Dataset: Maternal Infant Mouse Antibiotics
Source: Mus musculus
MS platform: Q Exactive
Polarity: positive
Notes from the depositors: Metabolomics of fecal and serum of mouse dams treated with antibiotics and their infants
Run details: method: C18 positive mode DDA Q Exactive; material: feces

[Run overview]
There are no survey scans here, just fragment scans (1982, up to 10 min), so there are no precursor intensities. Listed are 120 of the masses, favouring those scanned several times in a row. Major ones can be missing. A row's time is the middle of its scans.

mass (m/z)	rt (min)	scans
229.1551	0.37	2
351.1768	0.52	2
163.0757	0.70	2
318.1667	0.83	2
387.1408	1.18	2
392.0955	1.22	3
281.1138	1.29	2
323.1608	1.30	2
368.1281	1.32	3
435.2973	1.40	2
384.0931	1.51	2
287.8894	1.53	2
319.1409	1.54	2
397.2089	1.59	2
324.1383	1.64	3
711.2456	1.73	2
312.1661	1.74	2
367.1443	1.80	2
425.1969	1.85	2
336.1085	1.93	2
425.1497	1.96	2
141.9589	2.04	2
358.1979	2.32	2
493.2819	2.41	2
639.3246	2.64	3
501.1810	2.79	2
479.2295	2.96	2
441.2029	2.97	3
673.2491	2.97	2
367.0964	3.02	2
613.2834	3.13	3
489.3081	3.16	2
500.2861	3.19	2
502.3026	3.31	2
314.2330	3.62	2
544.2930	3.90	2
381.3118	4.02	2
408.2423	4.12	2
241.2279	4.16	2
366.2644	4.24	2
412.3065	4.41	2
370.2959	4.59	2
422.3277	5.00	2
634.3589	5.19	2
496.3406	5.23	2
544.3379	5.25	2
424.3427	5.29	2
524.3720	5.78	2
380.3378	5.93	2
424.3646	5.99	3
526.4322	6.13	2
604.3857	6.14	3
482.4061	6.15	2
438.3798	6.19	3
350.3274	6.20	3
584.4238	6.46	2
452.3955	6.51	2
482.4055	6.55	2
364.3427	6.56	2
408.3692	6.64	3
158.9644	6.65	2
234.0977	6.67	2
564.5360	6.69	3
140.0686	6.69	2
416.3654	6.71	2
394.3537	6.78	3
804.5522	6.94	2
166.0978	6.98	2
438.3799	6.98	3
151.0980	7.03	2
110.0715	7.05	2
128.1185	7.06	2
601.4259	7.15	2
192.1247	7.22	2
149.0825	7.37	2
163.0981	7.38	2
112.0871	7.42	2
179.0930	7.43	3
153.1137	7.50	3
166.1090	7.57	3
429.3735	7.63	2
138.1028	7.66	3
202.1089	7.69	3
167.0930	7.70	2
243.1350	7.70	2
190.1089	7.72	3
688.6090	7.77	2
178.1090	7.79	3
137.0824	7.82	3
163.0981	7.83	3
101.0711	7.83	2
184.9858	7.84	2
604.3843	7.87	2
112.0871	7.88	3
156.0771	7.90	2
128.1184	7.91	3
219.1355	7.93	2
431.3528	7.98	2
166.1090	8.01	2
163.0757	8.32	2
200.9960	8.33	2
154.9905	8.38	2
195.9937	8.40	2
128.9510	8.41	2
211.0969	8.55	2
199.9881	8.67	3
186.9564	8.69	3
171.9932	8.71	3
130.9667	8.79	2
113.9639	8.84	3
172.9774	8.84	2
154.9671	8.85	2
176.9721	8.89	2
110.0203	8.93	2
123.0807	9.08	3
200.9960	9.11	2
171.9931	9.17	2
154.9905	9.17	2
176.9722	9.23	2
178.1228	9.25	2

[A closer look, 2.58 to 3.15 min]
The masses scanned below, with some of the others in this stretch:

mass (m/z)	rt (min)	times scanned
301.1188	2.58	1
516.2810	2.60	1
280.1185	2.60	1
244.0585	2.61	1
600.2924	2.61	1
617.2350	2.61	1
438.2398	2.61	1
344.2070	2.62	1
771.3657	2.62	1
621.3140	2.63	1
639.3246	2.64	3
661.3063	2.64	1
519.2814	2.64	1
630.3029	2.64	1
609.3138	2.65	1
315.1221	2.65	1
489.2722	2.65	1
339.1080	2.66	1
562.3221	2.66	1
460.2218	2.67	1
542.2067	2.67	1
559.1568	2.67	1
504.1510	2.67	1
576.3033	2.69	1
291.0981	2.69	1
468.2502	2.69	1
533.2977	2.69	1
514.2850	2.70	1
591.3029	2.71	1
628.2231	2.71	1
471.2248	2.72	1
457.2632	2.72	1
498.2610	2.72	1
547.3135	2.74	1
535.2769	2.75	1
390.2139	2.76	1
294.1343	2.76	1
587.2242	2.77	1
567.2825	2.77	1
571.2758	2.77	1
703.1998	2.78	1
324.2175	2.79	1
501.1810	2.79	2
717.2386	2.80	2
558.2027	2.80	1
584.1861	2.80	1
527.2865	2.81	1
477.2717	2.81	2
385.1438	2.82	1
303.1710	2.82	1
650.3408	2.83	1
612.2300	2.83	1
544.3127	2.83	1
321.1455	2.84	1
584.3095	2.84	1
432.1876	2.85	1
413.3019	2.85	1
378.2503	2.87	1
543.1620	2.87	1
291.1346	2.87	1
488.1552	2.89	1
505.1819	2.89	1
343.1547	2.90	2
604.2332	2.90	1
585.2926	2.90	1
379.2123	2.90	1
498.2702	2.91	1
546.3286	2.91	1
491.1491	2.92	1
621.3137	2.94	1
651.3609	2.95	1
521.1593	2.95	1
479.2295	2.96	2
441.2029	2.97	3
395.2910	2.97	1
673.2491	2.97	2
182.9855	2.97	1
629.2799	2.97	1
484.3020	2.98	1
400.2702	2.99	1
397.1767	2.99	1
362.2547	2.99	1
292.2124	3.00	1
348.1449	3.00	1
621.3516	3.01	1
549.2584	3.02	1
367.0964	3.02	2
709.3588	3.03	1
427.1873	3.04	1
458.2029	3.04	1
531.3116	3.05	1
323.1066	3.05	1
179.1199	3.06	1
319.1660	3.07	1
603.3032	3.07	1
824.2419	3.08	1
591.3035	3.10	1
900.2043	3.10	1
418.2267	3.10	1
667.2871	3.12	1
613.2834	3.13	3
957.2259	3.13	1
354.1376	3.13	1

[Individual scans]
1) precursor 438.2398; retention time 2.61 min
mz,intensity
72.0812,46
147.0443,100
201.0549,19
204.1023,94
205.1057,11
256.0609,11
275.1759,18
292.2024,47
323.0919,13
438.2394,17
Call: Level 3: C25H31N3O4 | [M+H]+ | Dicoumaroyl Spermidine or isomer | O=C(C=Cc1ccc(O)cc1)NCCCCNCCCNC(=O)C=Cc1ccc(O)cc1.
Peaks: 438.2394 C25H32N3O4+ precursor | 292.2024 C16H26N3O2+ | 275.1759 C16H23N2O2+ | 204.1023 C12H14NO2+ | 147.0443 C9H7O2+ | 72.0812 C4H10N+

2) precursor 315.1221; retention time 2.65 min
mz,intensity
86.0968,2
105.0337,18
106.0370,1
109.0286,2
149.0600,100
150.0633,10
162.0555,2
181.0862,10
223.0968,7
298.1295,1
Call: [M+H]+ of C18H18O5; probably Diethylene glycol dibenzoate, O=C(OCCOCCOC(=O)c1ccccc1)c1ccccc1 or a near isomer.
Peaks: 223.0968 C12H15O4+ (loss of C6H4O) | 181.0862 C10H13O3+ | 149.0600 C9H9O2+ | 105.0337 C7H5O+
Possible structures for C18H18O5 [M+H]+ (probability): Diethylene glycol dibenzoate, O=C(OCCOCCOC(=O)c1ccccc1)c1ccccc1 42% | none of these 58%

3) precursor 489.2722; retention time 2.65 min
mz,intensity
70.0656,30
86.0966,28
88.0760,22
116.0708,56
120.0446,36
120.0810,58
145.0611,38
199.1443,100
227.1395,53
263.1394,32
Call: Ion formula probably C25H37N4O6+.
Peaks: 263.1394 C14H19N2O3+ | 227.1395 C11H19N2O3+ | 199.1443 C10H19N2O2+ | 145.0611 C5H9N2O3+ | 120.0810 C8H10N+ | 120.0446 C7H6NO+ | 116.0708 C5H10NO2+ | 88.0760 C4H10NO+ | 86.0966 C5H12N+ | 70.0656 C4H8N+

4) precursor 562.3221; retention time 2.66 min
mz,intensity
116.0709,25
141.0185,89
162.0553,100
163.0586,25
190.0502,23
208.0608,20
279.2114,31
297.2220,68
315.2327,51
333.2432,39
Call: Fragments with one fitting formula: 141.0185 C6H5O4+, 116.0709 C5H10NO2+. No formula scored well. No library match.

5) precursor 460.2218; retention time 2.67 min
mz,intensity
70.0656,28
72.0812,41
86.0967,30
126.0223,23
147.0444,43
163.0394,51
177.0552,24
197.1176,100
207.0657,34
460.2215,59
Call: Elutes with scan 1, and the two masses fit one molecule, C25H31N3O4, as [M+H]+ there and [M+Na]+ here. [M+Na]+ of C25H31N3O4; a weak lead is Dicoumaroyl Spermidine, O=C(C=Cc1ccc(O)cc1)NCCCCNCCCNC(=O)C=Cc1ccc(O)cc1 or something close to it. This ion alone may not settle the call.
Peaks: 460.2215 C25H31N3NaO4+ precursor | 207.0657 C11H11O4+ | 197.1176 C11H17O3+ | 177.0552 C10H9O3+ | 163.0394 C9H7O3+ | 147.0444 C9H7O2+ | 86.0967 C5H12N+ | 72.0812 C4H10N+ | 70.0656 C4H8N+

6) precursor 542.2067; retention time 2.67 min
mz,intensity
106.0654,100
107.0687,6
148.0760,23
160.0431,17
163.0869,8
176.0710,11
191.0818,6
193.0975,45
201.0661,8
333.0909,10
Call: Ion C26H32N5O6S+, likely [M+H]+ of C26H31N5O6S; structure open.
Peaks: 193.0975 C10H13N2O2+ | 191.0818 C10H11N2O2+ | 176.0710 C10H10NO2+ | 163.0869 C9H11N2O+ | 160.0431 C6H10NO2S+ | 148.0760 C9H10NO+ | 106.0654 C7H8N+

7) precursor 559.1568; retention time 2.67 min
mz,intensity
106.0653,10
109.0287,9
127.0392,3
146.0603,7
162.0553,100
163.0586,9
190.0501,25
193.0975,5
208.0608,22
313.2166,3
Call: Fragments with one fitting formula: 109.0287 C6H5O2+, 106.0653 C7H8N+. Tentative formulas, best first: C18H33N4O12P2+ 0.13. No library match.

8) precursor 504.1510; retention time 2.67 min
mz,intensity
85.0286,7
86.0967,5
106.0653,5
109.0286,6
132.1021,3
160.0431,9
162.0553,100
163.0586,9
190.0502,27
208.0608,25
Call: Ion formula probably C24H26NO11+.
Peaks: 208.0608 C10H10NO4+ | 190.0502 C10H8NO3+ | 162.0553 C9H8NO2+ | 109.0286 C6H5O2+ | 106.0653 C7H8N+ | 86.0967 C5H12N+ | 85.0286 C4H5O2+

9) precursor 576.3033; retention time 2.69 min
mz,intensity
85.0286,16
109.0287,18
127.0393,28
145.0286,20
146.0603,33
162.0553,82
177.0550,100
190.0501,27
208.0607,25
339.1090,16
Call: Ion formula probably C28H42N5O8+. This ion alone may not settle the call.
Peaks: 339.1090 C16H19O8+ | 208.0607 C10H10NO4+ | 190.0501 C10H8NO3+ | 177.0550 C10H9O3+ | 162.0553 C9H8NO2+ | 146.0603 C9H8NO+ | 145.0286 C9H5O2+ | 127.0393 C6H7O3+ | 109.0287 C6H5O2+ | 85.0286 C4H5O2+

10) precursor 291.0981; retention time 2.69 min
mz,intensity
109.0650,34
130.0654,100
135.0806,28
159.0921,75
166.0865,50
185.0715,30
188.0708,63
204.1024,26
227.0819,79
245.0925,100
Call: [M+H]+ of C14H14N2O5; best candidate, uncertain: Malonyltryptophan, O=C(O)CC(=O)NC(Cc1c[nH]c2ccccc12)C(=O)O. Likely class: Carboxylic acids and derivatives.
Peaks: 245.0925 C13H13N2O3+ (loss of CH2O2) | 227.0819 C13H11N2O2+ (loss of CH2O2 + H2O) | 204.1024 C12H14NO2+ (loss of C2HNO3) | 188.0708 C11H10NO2+ | 185.0715 C11H9N2O+ | 166.0865 C9H12NO2+ | 159.0921 C10H11N2+ | 135.0806 C9H11O+ | 130.0654 C9H8N+ | 109.0650 C7H9O+
Possible structures for C14H14N2O5 [M+H]+ (probability): Malonyltryptophan, O=C(O)CC(=O)NC(Cc1c[nH]c2ccccc12)C(=O)O 62% | none of these 38%

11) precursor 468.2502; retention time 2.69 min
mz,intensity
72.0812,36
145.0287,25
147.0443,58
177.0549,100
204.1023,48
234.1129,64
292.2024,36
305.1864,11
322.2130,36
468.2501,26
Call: [M+H]+ of C26H33N3O5; a weak lead is COc1cc(C=CC(=O)NCCCCN(CCCN)C(=O)C=Cc2ccc(O)cc2)ccc1O or something close to it. Likely class: Cinnamic acids and derivatives.
Peaks: 468.2501 C26H34N3O5+ precursor | 322.2130 C17H28N3O3+ | 305.1864 C17H25N2O3+ | 292.2024 C16H26N3O2+ | 234.1129 C13H16NO3+ | 204.1023 C12H14NO2+ | 177.0549 C10H9O3+ | 147.0443 C9H7O2+ | 145.0287 C9H5O2+ | 72.0812 C4H10N+
Possible structures for C26H33N3O5 [M+H]+ (probability): COc1cc(C=CC(=O)NCCCCN(CCCN)C(=O)C=Cc2ccc(O)cc2)ccc1O 12% | COc1cc(C=CC(=O)NCCCCNCCCNC(=O)C=Cc2ccc(O)cc2)ccc1O 11% | COc1cc(C=CC(=O)N(CCCCN)CCCNC(=O)C=Cc2ccc(O)cc2)ccc1O 10% | COc1cc(C=CC(=O)NCCCNCCCCNC(=O)C=Cc2ccc(O)cc2)ccc1O 5% | none of these 62%

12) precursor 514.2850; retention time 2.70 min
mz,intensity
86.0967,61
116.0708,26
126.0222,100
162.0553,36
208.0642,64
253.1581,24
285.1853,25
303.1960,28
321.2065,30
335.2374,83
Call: Ion formula probably C26H44NO7S+. The call may need more than this one scan.
Peaks: 335.2374 C24H31O+ | 321.2065 C19H29O4+ | 303.1960 C19H27O3+ | 285.1853 C19H25O2+ | 208.0642 C7H14NO4S+ | 162.0553 C9H8NO2+ | 126.0222 C2H8NO3S+ | 116.0708 C5H10NO2+ | 86.0967 C5H12N+

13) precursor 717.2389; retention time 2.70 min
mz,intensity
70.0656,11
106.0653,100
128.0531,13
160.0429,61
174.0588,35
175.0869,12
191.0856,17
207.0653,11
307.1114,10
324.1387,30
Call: Ion C32H41N6O9S2+, likely [M+H]+ of C32H40N6O9S2; structure open. Likely class: Carboxylic acids and derivatives.
Peaks: 175.0869 C10H11N2O+ | 174.0588 C7H12NO2S+ | 160.0429 C6H10NO2S+ | 128.0531 C6H10NS+ | 106.0653 C7H8N+ | 70.0656 C4H8N+
Possible structures for C32H40N6O9S2 [M+H]+ (probability): CC1(C)SC(CN(C(=O)O)C(=O)C(NC(=O)C(NC(=O)C(N)c2ccccc2)C2NC(C(=O)O)C(C)(C)S2)c2ccccc2)NC1C(=O)O 39% | CC1(C)SC(C(NC(=O)C(NC(=O)C(NC(=O)C(N)c2ccccc2)C2NC(C(=O)O)C(C)(C)S2)c2ccccc2)C(=O)O)NC1C(=O)O 27% | none of these 34%

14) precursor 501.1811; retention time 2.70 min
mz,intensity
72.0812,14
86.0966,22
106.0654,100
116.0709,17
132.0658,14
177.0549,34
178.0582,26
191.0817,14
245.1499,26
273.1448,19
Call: Ion formula probably C24H29N4O6S+. A better scan would help confirm this.
Peaks: 273.1448 C12H21N2O5+ | 245.1499 C11H21N2O4+ | 191.0817 C10H11N2O2+ | 177.0549 C10H9O3+ | 132.0658 C5H10NO3+ | 116.0709 C5H10NO2+ | 106.0654 C7H8N+ | 86.0966 C5H12N+ | 72.0812 C4H10N+

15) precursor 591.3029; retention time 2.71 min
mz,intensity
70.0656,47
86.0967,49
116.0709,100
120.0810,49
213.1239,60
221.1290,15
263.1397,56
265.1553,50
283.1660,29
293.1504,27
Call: Ion formula probably C29H43N4O9+. This ion alone may not settle the call.
Peaks: 293.1504 C15H21N2O4+ | 283.1660 C14H23N2O4+ | 265.1553 C14H21N2O3+ | 263.1397 C14H19N2O3+ | 221.1290 C12H17N2O2+ | 213.1239 C10H17N2O3+ | 120.0810 C8H10N+ | 116.0709 C5H10NO2+ | 86.0967 C5H12N+ | 70.0656 C4H8N+

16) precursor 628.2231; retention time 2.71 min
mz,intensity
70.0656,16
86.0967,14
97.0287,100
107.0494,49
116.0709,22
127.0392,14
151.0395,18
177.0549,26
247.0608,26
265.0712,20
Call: Ion formula probably C28H38NO15+.
Peaks: 265.0712 C13H13O6+ | 247.0608 C13H11O5+ | 177.0549 C10H9O3+ | 151.0395 C8H7O3+ | 127.0392 C6H7O3+ | 116.0709 C5H10NO2+ | 107.0494 C7H7O+ | 97.0287 C5H5O2+ | 86.0967 C5H12N+ | 70.0656 C4H8N+

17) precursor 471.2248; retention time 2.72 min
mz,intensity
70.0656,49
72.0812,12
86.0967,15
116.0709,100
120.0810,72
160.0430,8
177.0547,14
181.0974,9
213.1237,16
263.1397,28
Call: Ion C24H31N4O6+, likely [M+H]+ of C24H30N4O6; structure open. Likely class: Polypeptides.
Peaks: 263.1397 C14H19N2O3+ | 213.1237 C10H17N2O3+ | 181.0974 C9H13N2O2+ | 177.0547 C10H9O3+ | 120.0810 C8H10N+ | 116.0709 C5H10NO2+ | 86.0967 C5H12N+ | 72.0812 C4H10N+ | 70.0656 C4H8N+
Possible structures (probability): O=C1CCC(C(=O)N2CCCC2C(=O)NC(Cc2ccccc2)C(=O)N2CCCC2C(=O)O)N1 as [M+H]+ (in silico) 7% | O=C1CCC(C(=O)N2CCCC2C(=O)N2CCCC2C(=O)NC(Cc2ccccc2)C(=O)O)N1 as [M+H]+ (in silico) 5% | NC(CCC(=O)O)C(=O)N1CCCC1C(=O)NC(Cc1ccccc1)C(=O)N1CCCC1C(=O)O as [M+H-H2O]+ (in silico) 3% | none of these 85%

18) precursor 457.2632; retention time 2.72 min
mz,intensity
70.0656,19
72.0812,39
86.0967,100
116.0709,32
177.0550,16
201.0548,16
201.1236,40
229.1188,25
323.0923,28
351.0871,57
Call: Ion formula C23H38NO8+; adduct and structure open. Likely class: Carboxylic acids and derivatives. The selected precursor is its M+1 isotope peak.

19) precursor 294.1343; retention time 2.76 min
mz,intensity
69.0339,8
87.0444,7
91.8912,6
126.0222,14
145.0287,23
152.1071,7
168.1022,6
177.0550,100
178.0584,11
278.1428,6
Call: Tentative formulas, best first: C15H20NO5+ 0.53. If C15H20NO5+: fragments: 177.0550 C10H9O3+, 168.1022 C9H14NO2+, 152.1071 C9H14NO+, 145.0287 C9H5O2+, 87.0444 C4H7O2+, 69.0339 C4H5O+. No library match.

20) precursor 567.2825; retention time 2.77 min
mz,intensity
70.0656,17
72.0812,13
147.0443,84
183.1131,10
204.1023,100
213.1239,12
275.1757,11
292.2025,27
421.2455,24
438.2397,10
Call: Formula only (level 4): C30H38N4O7, [M+H]+.
Peaks: 438.2397 C25H32N3O4+ | 421.2455 C21H33N4O5+ | 292.2025 C16H26N3O2+ | 275.1757 C16H23N2O2+ | 213.1239 C10H17N2O3+ | 204.1023 C12H14NO2+ | 183.1131 C9H15N2O2+ | 147.0443 C9H7O2+ | 72.0812 C4H10N+ | 70.0656 C4H8N+

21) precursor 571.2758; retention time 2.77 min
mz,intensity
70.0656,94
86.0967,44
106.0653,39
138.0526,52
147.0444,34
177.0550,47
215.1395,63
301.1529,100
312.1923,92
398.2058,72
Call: Fragments with one fitting formula: 106.0653 C7H8N+, 86.0967 C5H12N+, 70.0656 C4H8N+. No formula scored well. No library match.

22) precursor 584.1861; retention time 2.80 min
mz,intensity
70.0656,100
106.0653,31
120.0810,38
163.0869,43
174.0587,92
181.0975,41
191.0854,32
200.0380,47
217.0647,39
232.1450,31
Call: Fragments with one fitting formula: 120.0810 C8H10N+, 106.0653 C7H8N+, 70.0656 C4H8N+. Tentative formulas, best first: C32H30N3O6S+ 0.20. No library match.

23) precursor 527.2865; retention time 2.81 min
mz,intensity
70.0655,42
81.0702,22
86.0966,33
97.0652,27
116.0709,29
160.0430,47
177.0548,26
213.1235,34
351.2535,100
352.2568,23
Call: Losses from the precursor: C6H8O6 to 351.2535. Fragments with one fitting formula: 116.0709 C5H10NO2+, 97.0652 C6H9O+, 86.0966 C5H12N+, 81.0702 C6H9+, 70.0655 C4H8N+. No formula scored well. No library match.

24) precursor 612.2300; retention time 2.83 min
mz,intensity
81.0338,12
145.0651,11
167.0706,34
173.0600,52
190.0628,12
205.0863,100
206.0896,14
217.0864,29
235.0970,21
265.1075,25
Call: Ion C28H38NO14+, likely [M+NH4]+ of C28H34O14; structure open. Likely class: Lignan glycosides.
Peaks: 265.1075 C14H17O5+ | 235.0970 C13H15O4+ | 217.0864 C13H13O3+ | 205.0863 C12H13O3+ | 190.0628 C11H10O3+• | 173.0600 C11H9O2+ | 167.0706 C9H11O3+ | 145.0651 C10H9O+ | 81.0338 C5H5O+
Possible structures for C28H34O14 [M+NH4]+ (probability): COc1cc(C2OCC3C(c4cc(OC)c(OC5OC(C(=O)O)C(O)C(O)C5O)c(OC)c4)OCC23)cc(OC)c1O (in silico) 10% | none of these 90%

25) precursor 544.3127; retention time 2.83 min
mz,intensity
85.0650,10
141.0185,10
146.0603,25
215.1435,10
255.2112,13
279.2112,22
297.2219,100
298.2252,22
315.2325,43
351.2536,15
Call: Fragments with one fitting formula: 141.0185 C6H5O4+, 85.0650 C5H9O+. No formula scored well. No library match.

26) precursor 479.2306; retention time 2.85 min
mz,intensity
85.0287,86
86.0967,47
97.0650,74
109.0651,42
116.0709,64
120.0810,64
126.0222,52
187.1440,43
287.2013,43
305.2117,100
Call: Fragments with one fitting formula: 120.0810 C8H10N+, 116.0709 C5H10NO2+, 109.0651 C7H9O+, 97.0650 C6H9O+, 86.0967 C5H12N+, 85.0287 C4H5O2+. No formula scored well. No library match.

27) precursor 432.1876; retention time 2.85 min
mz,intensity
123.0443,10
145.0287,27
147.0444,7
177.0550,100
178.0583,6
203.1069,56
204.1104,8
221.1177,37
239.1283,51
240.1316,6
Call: Ion C19H30NO10+, likely [M+NH4]+ of C19H26O10; structure open.
Peaks: 239.1283 C13H19O4+ | 221.1177 C13H17O3+ | 203.1069 C13H15O2+ | 177.0550 C10H9O3+ | 147.0444 C9H7O2+ | 145.0287 C9H5O2+ | 123.0443 C7H7O2+

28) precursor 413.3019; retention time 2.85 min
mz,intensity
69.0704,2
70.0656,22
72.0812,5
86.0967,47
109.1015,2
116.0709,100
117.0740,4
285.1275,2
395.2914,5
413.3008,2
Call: Ion formula probably C22H41N2O5+.
Peaks: 413.3008 C22H41N2O5+ precursor | 395.2914 C22H39N2O4+ (loss of H2O) | 116.0709 C5H10NO2+ | 86.0967 C5H12N+ | 72.0812 C4H10N+ | 70.0656 C4H8N+

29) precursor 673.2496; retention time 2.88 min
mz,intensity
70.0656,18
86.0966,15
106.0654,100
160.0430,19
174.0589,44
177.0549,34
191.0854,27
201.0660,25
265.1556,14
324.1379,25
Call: [M+H]+ of C31H40N6O7S2; a weak lead is CC1(C)SC(CNC(=O)C(NC(=O)C(NC(=O)C(N)c2ccccc2)C2NC(C(=O)O)C(C)(C)S2)c2ccccc2)NC1C(=O)O or something close to it. Likely class: Carboxylic acids and derivatives.
Peaks: 265.1556 C14H21N2O3+ | 174.0589 C7H12NO2S+ | 160.0430 C6H10NO2S+ | 106.0654 C7H8N+ | 86.0966 C5H12N+ | 70.0656 C4H8N+

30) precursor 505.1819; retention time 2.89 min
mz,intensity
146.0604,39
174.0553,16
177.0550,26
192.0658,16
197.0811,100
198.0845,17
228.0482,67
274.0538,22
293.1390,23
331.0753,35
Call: Ion formula probably C24H29N2O10+. This ion alone may not settle the call.
Peaks: 293.1390 C16H21O5+ | 197.0811 C10H13O4+ | 192.0658 C10H10NO3+ | 177.0550 C10H9O3+ | 174.0553 C10H8NO2+ | 146.0604 C9H8NO+

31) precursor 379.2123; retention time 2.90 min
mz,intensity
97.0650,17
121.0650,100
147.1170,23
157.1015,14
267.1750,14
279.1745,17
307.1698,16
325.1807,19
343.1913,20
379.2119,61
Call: Ion C21H31O6+, likely [M+H]+ of C21H30O6; structure open. Likely class: Steroids and steroid derivatives.
Peaks: 379.2119 C21H31O6+ precursor | 343.1913 C21H27O4+ (loss of 2 H2O) | 325.1807 C21H25O3+ (loss of 3 H2O) | 307.1698 C21H23O2+ | 279.1745 C20H23O+ | 267.1750 C19H23O+ | 157.1015 C12H13+ | 147.1170 C11H15+ | 121.0650 C8H9O+ | 97.0650 C6H9O+
Possible structures for C21H30O6 [M+H]+ (probability): CC12CCC(=O)C=C1CCC1C2C(O)CC2(C)C1CCC2(O)C(=O)C(O)O 14% | 18-hydroxycortisol, CC12CCC(=O)C=C1CCC1C2C(O)CC2(CO)C1CCC2(O)C(=O)CO 8% | CC12CCC(=O)C=C1CC(O)C1C2C(O)CC2(C)C1CCC2(O)C(=O)CO 5% | CC12CCC(=O)C=C1CCC1C2C(O)CC23COC(O)(CO)C2(O)CCC13 5% | CC12CCC(=O)C=C1CCC1C2C(O)CC2(C)C(O)(C(=O)CO)CCC12O 4% | none of these 64%

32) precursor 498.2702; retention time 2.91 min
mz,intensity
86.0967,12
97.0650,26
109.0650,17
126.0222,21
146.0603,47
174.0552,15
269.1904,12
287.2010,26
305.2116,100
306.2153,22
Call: Ion formula C25H40NO9+; adduct and structure open. Likely class: Steroids and steroid derivatives.
Peaks: 305.2116 C19H29O3+ | 287.2010 C19H27O2+ | 269.1904 C19H25O+ | 174.0552 C10H8NO2+ | 109.0650 C7H9O+ | 97.0650 C6H9O+

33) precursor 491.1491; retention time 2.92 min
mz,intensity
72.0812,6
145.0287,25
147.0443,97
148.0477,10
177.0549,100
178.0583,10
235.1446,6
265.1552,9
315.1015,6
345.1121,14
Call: Ion C23H27N2O8S+, likely [M+H]+ of C23H26N2O8S; structure open.
Peaks: 265.1552 C14H21N2O3+ | 235.1446 C13H19N2O2+ | 177.0549 C10H9O3+ | 147.0443 C9H7O2+ | 145.0287 C9H5O2+ | 72.0812 C4H10N+
Possible structures for C23H26N2O8S [M+H]+ (probability): COc1cc(C=CC(=O)NCCCCNC(=O)C=Cc2ccc(OS(=O)(=O)O)cc2)ccc1O (in silico) 17% | COc1cc(C=CC(=O)N(CCCCN)C(=O)C=Cc2ccc(OS(=O)(=O)O)cc2)ccc1O (in silico) 3% | none of these 80%

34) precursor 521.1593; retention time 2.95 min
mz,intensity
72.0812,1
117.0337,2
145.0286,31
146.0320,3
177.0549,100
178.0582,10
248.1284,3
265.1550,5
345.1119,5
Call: Ion C24H29N2O9S+, likely [M+H]+ of C24H28N2O9S; structure open. Likely class: Cinnamic acids and derivatives.
Peaks: 265.1550 C14H21N2O3+ | 177.0549 C10H9O3+ | 145.0286 C9H5O2+
Possible structures for C24H28N2O9S [M+H]+ (probability): COc1cc(C=CC(=O)NCCCCNC(=O)C=Cc2ccc(OS(=O)(=O)O)c(OC)c2)ccc1O (in silico) 14% | none of these 86%

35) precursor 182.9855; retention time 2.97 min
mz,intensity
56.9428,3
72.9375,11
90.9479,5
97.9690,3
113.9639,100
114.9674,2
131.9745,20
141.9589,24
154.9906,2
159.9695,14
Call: Reads as inorganic or metal-containing ion.

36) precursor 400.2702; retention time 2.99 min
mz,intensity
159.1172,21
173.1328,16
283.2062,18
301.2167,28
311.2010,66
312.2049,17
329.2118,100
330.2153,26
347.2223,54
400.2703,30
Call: Ion C21H38NO6+, likely [M+NH4]+ of C21H34O6; structure open. Likely class: Steroids and steroid derivatives.
Peaks: 400.2703 C21H38NO6+ precursor | 347.2223 C21H31O4+ (loss of 2 H2O + NH3) | 329.2118 C21H29O3+ | 311.2010 C21H27O2+ | 301.2167 C20H29O2+ | 283.2062 C20H27O+ | 173.1328 C13H17+ | 159.1172 C12H15+

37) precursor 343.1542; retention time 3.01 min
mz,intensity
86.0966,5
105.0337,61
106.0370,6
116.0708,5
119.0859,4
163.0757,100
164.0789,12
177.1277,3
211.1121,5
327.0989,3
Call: [M+H]+ of C20H22O5; probably Di(propylene glycol) dibenzoate, CC(COCC(C)OC(=O)c1ccccc1)OC(=O)c1ccccc1 or a near isomer. Likely class: Benzene and substituted derivatives.
Peaks: 211.1121 C15H15O+ | 163.0757 C10H11O2+ | 105.0337 C7H5O+
Possible structures for C20H22O5 [M+H]+ (probability): Di(propylene glycol) dibenzoate, CC(COCC(C)OC(=O)c1ccccc1)OC(=O)c1ccccc1 29% | 2-(2-benzoyloxypropoxy)propyl benzoate, CC(COC(=O)c1ccccc1)OCC(C)OC(=O)c1ccccc1 11% | 3-(3-benzoyloxypropoxy)propyl benzoate, O=C(OCCCOCCCOC(=O)c1ccccc1)c1ccccc1 10% | 2-(1-benzoyloxypropan-2-yloxy)propyl benzoate, CC(COC(=O)c1ccccc1)OC(C)COC(=O)c1ccccc1 9% | none of these 41%

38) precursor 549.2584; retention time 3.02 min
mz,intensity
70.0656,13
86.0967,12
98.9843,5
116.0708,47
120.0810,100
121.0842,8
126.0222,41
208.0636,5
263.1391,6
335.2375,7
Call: Ion C26H37N4O9+, likely [M+H]+ of C26H36N4O9; structure open.
Peaks: 335.2375 C24H31O+ | 263.1391 C14H19N2O3+ | 120.0810 C8H10N+ | 116.0708 C5H10NO2+ | 86.0967 C5H12N+ | 70.0656 C4H8N+

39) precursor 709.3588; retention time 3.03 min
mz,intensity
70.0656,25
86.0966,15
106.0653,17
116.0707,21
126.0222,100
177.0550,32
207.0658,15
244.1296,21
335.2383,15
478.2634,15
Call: Ion formula probably C32H57N2O13S+.
Peaks: 335.2383 C24H31O+ | 207.0658 C11H11O4+ | 177.0550 C10H9O3+ | 126.0222 C2H8NO3S+ | 116.0707 C5H10NO2+ | 106.0653 C7H8N+ | 86.0966 C5H12N+ | 70.0656 C4H8N+

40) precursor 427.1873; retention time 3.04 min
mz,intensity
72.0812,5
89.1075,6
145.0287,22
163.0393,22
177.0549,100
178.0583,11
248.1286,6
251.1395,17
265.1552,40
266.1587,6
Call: Ion C23H27N2O6+, likely [M+H]+ of C23H26N2O6; structure open. Likely class: Phenols.
Peaks: 265.1552 C14H21N2O3+ | 251.1395 C13H19N2O3+ | 248.1286 C14H18NO3+ | 177.0549 C10H9O3+ | 163.0393 C9H7O3+ | 145.0287 C9H5O2+ | 89.1075 C4H13N2+ | 72.0812 C4H10N+
Possible structures for C23H26N2O6 [M+H]+ (probability): COc1cc(C=CC(=O)NCCCCNC(=O)C=Cc2ccc(O)c(O)c2)ccc1O (in silico) 20% | none of these 80%

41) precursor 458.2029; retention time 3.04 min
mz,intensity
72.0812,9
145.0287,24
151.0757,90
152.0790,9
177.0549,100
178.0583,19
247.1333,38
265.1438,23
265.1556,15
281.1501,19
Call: Ion C21H32NO10+, likely [M+NH4]+ of C21H28O10; structure open.
Peaks: 265.1438 C15H21O4+ | 247.1333 C15H19O3+ | 177.0549 C10H9O3+ | 151.0757 C9H11O2+ | 145.0287 C9H5O2+

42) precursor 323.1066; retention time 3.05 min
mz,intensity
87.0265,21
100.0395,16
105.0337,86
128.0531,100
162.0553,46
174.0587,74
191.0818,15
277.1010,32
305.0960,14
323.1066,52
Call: Ion C15H19N2O4S+, likely [M+H]+ of C15H18N2O4S; structure open.
Peaks: 323.1066 C15H19N2O4S+ precursor | 305.0960 C15H17N2O3S+ (loss of H2O) | 277.1010 C14H17N2O2S+ (loss of CH2O2) | 191.0818 C10H11N2O2+ | 174.0587 C7H12NO2S+ | 162.0553 C9H8NO2+ | 128.0531 C6H10NS+ | 105.0337 C7H5O+ | 100.0395 C4H6NO2+ | 87.0265 C4H7S+
Possible structures for C15H18N2O4S [M+H]+ (probability): CC1(C)SC(CNC(=O)C(=O)c2ccccc2)NC1C(=O)O (in silico) 22% | none of these 78%

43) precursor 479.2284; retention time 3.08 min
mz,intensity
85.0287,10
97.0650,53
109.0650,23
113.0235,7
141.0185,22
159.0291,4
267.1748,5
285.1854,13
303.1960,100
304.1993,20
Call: Ion C25H35O9+, likely [M+H]+ of C25H34O9; structure open. Likely class: Steroids and steroid derivatives.
Peaks: 303.1960 C19H27O3+ | 285.1854 C19H25O2+ | 267.1748 C19H23O+ | 141.0185 C6H5O4+ | 113.0235 C5H5O3+ | 109.0650 C7H9O+ | 97.0650 C6H9O+ | 85.0287 C4H5O2+
Possible structures for C25H34O9 [M+H]+ (probability): 4-Hadg, CC12CCC3C(CCC4=C(OC5OC(C(=O)O)C(O)C(O)C5O)C(=O)CCC43C)C1CCC2=O 7% | CC12CCC(=O)C=C1CCC1C2CCC2(C)C(OC3OC(C(=O)O)C(O)C(O)C3O)C(=O)CC12 (in silico) 3% | none of these 90%

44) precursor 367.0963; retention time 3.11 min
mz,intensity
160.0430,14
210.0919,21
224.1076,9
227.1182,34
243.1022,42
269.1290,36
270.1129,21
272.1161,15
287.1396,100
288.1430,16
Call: Ion C16H19N2O6S+, likely [M+H]+ of C16H18N2O6S; structure open. A better scan would help confirm this.
Peaks: 287.1396 C16H19N2O3+ (loss of SO3) | 272.1161 C15H16N2O3+• | 270.1129 C16H16NO3+ (loss of H3NO3S) | 269.1290 C16H17N2O2+ (loss of H2O4S) | 243.1022 C15H15O3+ | 227.1182 C14H15N2O+ | 224.1076 C15H14NO+ | 210.0919 C14H12NO+ | 160.0430 C6H10NO2S+
Possible structures for C16H18N2O6S [M+H]+ (probability): CC1(C)SC(C(NC(=O)C(=O)c2ccccc2)C(=O)O)NC1C(=O)O (in silico) 12% | CC1(C)SC(C(=O)C(NC(=O)c2ccccc2)C(=O)O)NC1C(=O)O (in silico) 4% | none of these 84%

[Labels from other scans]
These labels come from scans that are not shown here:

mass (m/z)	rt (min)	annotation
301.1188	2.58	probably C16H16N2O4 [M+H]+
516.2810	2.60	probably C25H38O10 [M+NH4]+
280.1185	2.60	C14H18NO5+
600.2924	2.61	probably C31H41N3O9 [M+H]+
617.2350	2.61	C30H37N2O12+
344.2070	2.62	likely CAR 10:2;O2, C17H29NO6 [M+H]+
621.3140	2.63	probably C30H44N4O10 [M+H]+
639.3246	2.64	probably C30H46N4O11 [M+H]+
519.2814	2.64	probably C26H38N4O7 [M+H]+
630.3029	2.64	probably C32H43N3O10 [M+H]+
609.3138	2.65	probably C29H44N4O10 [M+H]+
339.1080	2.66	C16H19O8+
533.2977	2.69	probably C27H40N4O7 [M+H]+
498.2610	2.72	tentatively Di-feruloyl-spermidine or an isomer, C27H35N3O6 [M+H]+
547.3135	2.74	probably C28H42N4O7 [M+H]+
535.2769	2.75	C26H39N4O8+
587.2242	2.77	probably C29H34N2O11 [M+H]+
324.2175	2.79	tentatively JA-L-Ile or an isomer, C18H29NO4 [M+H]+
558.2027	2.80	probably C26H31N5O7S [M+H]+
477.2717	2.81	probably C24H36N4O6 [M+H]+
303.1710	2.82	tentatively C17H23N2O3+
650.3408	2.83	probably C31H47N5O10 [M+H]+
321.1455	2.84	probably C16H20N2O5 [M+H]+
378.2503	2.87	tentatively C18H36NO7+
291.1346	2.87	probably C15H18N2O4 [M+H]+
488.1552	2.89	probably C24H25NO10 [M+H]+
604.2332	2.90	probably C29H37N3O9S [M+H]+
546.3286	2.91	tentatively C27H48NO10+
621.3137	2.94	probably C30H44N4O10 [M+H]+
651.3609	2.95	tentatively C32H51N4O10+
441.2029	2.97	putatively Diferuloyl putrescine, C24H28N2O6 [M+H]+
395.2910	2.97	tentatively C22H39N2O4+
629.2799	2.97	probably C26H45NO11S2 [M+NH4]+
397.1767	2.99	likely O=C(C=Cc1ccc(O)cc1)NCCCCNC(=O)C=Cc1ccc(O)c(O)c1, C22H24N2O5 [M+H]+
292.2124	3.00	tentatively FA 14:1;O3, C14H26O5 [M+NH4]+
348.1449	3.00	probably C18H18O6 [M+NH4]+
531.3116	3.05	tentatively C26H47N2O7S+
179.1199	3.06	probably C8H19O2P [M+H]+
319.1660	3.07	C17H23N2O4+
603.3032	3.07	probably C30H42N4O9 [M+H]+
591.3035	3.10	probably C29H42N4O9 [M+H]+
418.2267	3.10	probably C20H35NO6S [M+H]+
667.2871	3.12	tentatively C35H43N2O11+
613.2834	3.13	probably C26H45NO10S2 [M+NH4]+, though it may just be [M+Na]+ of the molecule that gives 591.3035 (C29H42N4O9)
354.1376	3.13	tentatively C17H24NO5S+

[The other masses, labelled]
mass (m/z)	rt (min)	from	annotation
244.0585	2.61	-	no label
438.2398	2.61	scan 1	tentatively Dicoumaroyl Spermidine or an isomer, C25H31N3O4 [M+H]+
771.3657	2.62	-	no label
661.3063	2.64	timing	probably [M+Na]+ of the molecule that gives 639.3246 (C30H46N4O11)
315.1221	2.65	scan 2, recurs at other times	likely Diethylene glycol dibenzoate or an isomer, C18H18O5 [M+H]+, usually a lab contaminant (perhaps background, or a peak's tail)
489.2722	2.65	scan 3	tentatively C25H37N4O6+
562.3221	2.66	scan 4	no label
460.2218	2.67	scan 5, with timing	probably [M+Na]+ of the molecule that gives 438.2398 (tentatively Dicoumaroyl Spermidine or an isomer)
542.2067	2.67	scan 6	probably C26H31N5O6S [M+H]+
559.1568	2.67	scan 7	no label
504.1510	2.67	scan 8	tentatively C24H26NO11+
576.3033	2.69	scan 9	tentatively C28H42N5O8+
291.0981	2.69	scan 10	tentatively Malonyltryptophan, C14H14N2O5 [M+H]+
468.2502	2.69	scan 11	tentatively COc1cc(C=CC(=O)NCCCCN(CCCN)C(=O)C=Cc2ccc(O)cc2)ccc1O or an isomer, C26H33N3O5 [M+H]+
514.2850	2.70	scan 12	tentatively C26H44NO7S+
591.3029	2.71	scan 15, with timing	probably [M+H-H2O]+ of the molecule that gives 609.3138 (C29H44N4O10)
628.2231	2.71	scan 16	tentatively C28H38NO15+
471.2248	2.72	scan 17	probably C24H30N4O6 [M+H]+
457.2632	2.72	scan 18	perhaps an isotope peak of C23H38NO8+
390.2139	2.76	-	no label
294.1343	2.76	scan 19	no label
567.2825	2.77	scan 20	probably C30H38N4O7 [M+H]+
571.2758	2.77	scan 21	no label
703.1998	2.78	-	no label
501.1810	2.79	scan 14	tentatively C24H29N4O6S+
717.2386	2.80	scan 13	probably C32H40N6O9S2 [M+H]+
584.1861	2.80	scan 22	no label
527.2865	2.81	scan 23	no label
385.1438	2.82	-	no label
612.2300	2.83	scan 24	probably C28H34O14 [M+NH4]+
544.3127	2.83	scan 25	no label
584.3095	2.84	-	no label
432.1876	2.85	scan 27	probably C19H26O10 [M+NH4]+
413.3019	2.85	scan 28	tentatively C22H41N2O5+
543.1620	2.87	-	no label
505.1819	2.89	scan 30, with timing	probably [M+NH4]+ of the molecule that gives 488.1552 (C24H25NO10)
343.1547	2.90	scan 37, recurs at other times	likely Di(propylene glycol) dibenzoate or an isomer, C20H22O5 [M+H]+, usually a lab contaminant (perhaps background, or a peak's tail)
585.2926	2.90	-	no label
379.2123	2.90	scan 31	probably C21H30O6 [M+H]+
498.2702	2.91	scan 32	C25H40NO9+
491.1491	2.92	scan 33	probably C23H26N2O8S [M+H]+
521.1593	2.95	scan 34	probably C24H28N2O9S [M+H]+
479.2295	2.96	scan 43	probably C25H34O9 [M+H]+
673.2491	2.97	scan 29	tentatively CC1(C)SC(CNC(=O)C(NC(=O)C(NC(=O)C(N)c2ccccc2)C2NC(C(=O)O)C(C)(C)S2)c2ccccc2)NC1C(=O)O or an isomer, C31H40N6O7S2 [M+H]+
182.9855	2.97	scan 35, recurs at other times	probably an inorganic or metal-containing ion (perhaps background, or a peak's tail)
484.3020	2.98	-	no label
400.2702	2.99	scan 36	probably C21H34O6 [M+NH4]+
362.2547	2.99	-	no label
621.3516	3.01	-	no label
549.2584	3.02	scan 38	probably C26H36N4O9 [M+H]+
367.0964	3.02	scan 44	probably C16H18N2O6S [M+H]+
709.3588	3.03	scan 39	tentatively C32H57N2O13S+
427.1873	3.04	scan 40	probably C23H26N2O6 [M+H]+
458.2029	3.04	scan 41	probably C21H28O10 [M+NH4]+
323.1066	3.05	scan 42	probably C15H18N2O4S [M+H]+
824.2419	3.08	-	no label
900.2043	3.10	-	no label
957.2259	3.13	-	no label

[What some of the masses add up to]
- At 2.61 min, 2 masses probably come from one molecule, tentatively Dicoumaroyl Spermidine or an isomer (C25H31N3O4): 438.2398 [M+H]+ and 460.2218 [M+Na]+.
- At 2.64 min, 2 masses probably come from one molecule, C30H46N4O11: 639.3246 [M+H]+ and 661.3063 [M+Na]+.
- At 2.65 min, 2 masses probably come from one molecule, C29H44N4O10: 609.3138 [M+H]+ and 591.3029 [M+H-H2O]+.
- At 2.89 min, 2 masses probably come from one molecule, C24H25NO10: 488.1552 [M+H]+ and 505.1819 [M+NH4]+.